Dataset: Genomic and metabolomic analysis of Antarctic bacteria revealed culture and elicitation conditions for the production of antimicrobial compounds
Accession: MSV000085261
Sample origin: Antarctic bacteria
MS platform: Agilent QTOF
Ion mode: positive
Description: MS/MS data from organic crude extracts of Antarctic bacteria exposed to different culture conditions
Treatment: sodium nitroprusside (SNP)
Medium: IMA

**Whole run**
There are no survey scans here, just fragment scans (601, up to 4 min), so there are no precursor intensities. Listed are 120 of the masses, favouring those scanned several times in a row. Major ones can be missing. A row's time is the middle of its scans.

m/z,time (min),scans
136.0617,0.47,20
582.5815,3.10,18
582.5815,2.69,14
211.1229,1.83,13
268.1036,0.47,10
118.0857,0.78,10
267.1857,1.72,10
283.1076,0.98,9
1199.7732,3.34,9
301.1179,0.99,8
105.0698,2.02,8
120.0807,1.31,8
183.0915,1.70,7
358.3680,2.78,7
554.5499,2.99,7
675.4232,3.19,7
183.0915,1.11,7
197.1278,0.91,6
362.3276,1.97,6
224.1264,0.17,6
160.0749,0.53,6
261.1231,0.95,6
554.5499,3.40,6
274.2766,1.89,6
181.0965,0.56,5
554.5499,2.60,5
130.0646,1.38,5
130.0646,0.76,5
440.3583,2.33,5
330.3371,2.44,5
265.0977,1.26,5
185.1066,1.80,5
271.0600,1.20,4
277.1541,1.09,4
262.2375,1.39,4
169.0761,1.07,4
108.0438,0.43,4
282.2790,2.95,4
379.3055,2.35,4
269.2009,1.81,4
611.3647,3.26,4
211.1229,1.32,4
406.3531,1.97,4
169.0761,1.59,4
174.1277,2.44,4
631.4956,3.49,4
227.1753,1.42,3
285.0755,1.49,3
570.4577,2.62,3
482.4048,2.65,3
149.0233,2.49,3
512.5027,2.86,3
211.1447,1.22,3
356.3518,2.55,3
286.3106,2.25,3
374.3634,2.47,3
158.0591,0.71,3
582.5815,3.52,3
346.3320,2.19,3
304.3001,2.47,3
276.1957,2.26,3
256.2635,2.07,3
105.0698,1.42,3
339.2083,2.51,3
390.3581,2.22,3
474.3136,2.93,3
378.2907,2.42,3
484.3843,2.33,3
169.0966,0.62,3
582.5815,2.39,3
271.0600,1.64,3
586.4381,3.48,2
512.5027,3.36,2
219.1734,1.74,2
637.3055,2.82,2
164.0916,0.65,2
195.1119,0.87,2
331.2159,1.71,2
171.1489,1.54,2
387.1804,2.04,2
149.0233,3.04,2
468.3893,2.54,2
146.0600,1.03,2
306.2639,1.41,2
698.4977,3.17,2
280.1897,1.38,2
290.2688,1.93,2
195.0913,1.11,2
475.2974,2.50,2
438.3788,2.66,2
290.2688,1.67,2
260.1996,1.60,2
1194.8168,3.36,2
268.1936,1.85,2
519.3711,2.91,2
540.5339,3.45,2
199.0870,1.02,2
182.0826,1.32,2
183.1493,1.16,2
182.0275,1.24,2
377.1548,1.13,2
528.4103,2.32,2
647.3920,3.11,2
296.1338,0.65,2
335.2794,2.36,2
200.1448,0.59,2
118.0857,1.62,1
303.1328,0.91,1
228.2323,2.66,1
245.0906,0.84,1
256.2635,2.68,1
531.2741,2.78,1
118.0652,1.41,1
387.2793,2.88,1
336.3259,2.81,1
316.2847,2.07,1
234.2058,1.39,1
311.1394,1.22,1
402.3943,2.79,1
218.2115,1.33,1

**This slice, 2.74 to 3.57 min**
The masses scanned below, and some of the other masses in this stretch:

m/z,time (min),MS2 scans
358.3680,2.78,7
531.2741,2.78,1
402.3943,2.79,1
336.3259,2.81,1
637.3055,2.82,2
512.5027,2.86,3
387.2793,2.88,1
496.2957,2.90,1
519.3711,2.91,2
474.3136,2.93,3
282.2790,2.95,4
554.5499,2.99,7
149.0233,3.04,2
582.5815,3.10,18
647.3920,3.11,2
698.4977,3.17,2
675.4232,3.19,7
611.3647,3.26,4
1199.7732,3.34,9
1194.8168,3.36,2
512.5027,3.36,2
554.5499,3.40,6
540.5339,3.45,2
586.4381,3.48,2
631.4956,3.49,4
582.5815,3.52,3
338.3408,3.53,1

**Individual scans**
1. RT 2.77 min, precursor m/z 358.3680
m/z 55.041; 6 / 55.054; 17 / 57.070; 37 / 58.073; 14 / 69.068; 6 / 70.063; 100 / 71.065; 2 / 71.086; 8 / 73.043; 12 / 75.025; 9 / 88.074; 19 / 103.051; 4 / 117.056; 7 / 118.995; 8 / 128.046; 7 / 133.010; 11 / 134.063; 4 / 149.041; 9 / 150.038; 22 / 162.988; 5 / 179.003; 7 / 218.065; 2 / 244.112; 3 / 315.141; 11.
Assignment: Likely formula C22H47NO2 ([M+H]+, ion C22H48NO2+). (p = 0.80). Class: Fatty Acyls.
Candidates, with the chance of each: Stearyldiethanolamine, CCCCCCCCCCCCCCCCCCN(CCO)CCO as [M+H]+, p=12%; Butyl stearate, CCCCCCCCCCCCCCCCCC(=O)OCCCC as [M+NH4]+, p=4%; other, p=84%
Assigned peaks: 55.054: C4H7+; 57.070: C4H9+; 69.068: C5H9+; 70.063: C4H8N+; 71.086: C5H11+

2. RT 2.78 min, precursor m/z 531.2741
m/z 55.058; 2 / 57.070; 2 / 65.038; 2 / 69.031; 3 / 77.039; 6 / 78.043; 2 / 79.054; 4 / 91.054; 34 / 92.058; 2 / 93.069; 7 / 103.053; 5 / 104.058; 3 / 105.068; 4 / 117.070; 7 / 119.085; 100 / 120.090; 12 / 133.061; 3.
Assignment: Candidate ion formulas, none certain: C24H44NaO11+ 0.13. Small ions: 117.070 C9H9+, 91.054 C7H7+, 77.039 C6H5+. Often a marker: 91.054 (benzyl or tropylium); isomers are possible.

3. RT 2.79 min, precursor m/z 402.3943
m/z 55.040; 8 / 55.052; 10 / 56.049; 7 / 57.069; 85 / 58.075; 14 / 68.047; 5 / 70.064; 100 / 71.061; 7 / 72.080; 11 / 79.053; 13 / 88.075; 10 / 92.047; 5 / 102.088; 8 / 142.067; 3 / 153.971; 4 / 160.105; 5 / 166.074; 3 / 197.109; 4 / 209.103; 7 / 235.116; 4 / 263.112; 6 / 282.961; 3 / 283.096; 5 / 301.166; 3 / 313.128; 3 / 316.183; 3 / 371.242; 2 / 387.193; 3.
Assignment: Candidate ion formulas, none certain: C24H52NO3+ 0.53. Assuming C24H52NO3+: peaks explained: 88.075 C4H10NO+, 79.053 C6H7+, 72.080 C4H10N+, 70.064 C4H8N+, 57.069 C4H9+, 56.049 C3H6N+.

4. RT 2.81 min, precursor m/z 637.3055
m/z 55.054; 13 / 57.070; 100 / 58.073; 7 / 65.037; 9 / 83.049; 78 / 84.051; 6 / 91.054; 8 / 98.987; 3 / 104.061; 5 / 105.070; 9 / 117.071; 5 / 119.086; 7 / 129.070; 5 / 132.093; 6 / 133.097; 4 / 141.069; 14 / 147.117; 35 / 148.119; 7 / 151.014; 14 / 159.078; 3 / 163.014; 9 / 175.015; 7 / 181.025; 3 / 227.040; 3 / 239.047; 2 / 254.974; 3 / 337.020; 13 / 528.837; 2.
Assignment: Formula only (level 4): C23H46N6O13, [M+Na]+.
Assigned peaks: 55.054: C4H7+; 57.070: C4H9+; 83.049: C5H7O+; 91.054: C7H7+; 105.070: C8H9+; 117.071: C9H9+; 119.086: C9H11+; 129.070: C10H9+; 141.069: C11H9+; 147.117: C11H15+

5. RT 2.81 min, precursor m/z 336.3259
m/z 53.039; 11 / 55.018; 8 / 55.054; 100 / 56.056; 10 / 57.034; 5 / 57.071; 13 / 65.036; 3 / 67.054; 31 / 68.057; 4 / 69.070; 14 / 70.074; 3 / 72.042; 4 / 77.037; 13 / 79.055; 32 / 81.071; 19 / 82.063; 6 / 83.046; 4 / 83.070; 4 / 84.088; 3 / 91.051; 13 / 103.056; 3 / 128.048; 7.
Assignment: Composition C22H42NO+; not identified further. (p = 0.94).
Assigned peaks: 53.039: C4H5+; 55.018: C3H3O+; 55.054: C4H7+; 57.034: C3H5O+; 57.071: C4H9+; 67.054: C5H7+; 69.070: C5H9+; 77.037: C6H5+; 79.055: C6H7+

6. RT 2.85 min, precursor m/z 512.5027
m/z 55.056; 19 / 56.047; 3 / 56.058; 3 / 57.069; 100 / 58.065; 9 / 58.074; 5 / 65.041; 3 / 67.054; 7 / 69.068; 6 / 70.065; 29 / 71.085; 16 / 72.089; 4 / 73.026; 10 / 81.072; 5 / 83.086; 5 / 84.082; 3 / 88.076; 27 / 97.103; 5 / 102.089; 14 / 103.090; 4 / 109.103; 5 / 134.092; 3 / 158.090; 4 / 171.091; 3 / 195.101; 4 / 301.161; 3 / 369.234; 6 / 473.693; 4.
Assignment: Candidate ion formulas, none certain: C32H66NO3+ 0.48. Small ions: 88.076 C4H10NO+, 83.086 C6H11+, 71.085 C5H11+, 70.065 C4H8N+, 67.054 C5H7+, 58.065 C3H8N+, 57.069 C4H9+. Often a marker: 70.065 (proline immonium); isomers are possible.

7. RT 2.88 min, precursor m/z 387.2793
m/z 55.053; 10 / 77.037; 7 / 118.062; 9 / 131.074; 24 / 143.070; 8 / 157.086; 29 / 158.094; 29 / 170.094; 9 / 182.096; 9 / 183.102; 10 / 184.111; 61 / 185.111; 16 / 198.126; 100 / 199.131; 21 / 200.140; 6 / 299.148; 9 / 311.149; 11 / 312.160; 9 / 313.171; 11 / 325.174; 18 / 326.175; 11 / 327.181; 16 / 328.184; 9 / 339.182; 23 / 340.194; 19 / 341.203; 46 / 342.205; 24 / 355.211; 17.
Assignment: Best ion formula, uncertain: C27H35N2+. Some main peaks are unassigned, so the spectrum may be mixed.

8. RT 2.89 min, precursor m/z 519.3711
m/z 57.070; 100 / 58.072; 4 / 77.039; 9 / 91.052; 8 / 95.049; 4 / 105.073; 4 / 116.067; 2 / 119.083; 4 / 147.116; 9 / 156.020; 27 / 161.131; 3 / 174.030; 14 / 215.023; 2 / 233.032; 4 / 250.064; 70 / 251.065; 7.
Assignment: Small ions: 77.039 C6H5+, 57.070 C4H9+.

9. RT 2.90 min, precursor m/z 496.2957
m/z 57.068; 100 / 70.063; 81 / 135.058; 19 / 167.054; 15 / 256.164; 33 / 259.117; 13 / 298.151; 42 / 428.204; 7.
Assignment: Best ion formula, uncertain: C28H44NNaO3P+. This ion alone may not settle the call. (p = 0.77).
Assigned peaks: 57.068: C4H9+; 298.151: C13H26NNaO3P+

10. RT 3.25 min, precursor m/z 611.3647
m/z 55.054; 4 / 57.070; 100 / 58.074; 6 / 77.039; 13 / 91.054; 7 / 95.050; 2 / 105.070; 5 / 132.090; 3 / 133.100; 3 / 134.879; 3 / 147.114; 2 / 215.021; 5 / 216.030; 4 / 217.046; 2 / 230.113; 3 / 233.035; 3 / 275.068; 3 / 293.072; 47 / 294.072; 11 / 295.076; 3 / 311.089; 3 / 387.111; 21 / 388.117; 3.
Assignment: Likely formula C40H51O3P ([M+H]+, ion C40H52O3P+). (p = 0.96). Class: Benzene and substituted derivatives.
Candidates for C40H51O3P [M+H]+, with the chance of each: CC(C)(C)c1ccc(OP(=O)(Oc2ccc(C(C)(C)C)cc2C(C)(C)C)c2ccc(-c3ccccc3)cc2)c(C(C)(C)C)c1, p=7%; CC(C)(C)c1ccc(OP(Oc2ccccc2-c2ccccc2)Oc2ccc(C(C)(C)C)cc2C(C)(C)C)c(C(C)(C)C)c1 (in silico), p=5%; CC(C)(C)c1ccc(OP(Oc2ccc(-c3ccccc3)cc2)Oc2ccc(C(C)(C)C)cc2C(C)(C)C)c(C(C)(C)C)c1 (in silico), p=3%; other, p=85%
Assigned peaks: 57.070: C4H9+; 77.039: C6H5+; 91.054: C7H7+; 105.070: C8H9+; 387.111: C24H20O3P+

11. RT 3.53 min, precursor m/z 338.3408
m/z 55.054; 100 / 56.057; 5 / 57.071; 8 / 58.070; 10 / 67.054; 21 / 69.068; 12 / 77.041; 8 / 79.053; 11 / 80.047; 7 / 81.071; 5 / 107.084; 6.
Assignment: Composition C22H44NO+; not identified further. (p = 0.99). Class: Fatty Acyls.
Assigned peaks: 55.054: C4H7+; 67.054: C5H7+; 69.068: C5H9+; 79.053: C6H7+; 81.071: C6H9+; 107.084: C8H11+

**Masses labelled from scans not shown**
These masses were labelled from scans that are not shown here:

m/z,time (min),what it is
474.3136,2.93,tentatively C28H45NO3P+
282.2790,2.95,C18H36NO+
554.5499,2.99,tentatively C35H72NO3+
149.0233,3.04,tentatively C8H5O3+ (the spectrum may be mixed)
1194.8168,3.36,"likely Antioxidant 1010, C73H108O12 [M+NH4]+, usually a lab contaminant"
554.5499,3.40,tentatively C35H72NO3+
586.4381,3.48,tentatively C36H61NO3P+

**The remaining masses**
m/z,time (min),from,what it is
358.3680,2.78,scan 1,probably C22H47NO2 [M+H]+
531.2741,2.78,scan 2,unknown
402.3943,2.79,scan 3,unknown
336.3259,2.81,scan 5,C22H42NO+
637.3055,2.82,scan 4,probably C23H46N6O13 [M+Na]+
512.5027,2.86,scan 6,unknown
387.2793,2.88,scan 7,tentatively C27H35N2+ (the spectrum may be mixed)
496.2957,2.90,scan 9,tentatively C28H44NNaO3P+
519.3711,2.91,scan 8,unknown
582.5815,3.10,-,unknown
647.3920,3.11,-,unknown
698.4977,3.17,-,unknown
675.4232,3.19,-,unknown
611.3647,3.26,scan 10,probably C40H51O3P [M+H]+
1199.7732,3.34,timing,"probably [M+Na]+ of the molecule that gives 1194.8168 (likely Antioxidant 1010), usually a lab contaminant"
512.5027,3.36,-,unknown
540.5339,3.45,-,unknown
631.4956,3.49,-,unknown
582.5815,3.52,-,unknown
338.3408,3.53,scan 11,C22H44NO+

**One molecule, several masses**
- At 3.36 min, 2 masses probably come from one molecule, likely Antioxidant 1010 (C73H108O12), usually a lab contaminant: 1194.8168 [M+NH4]+ and 1199.7732 [M+Na]+.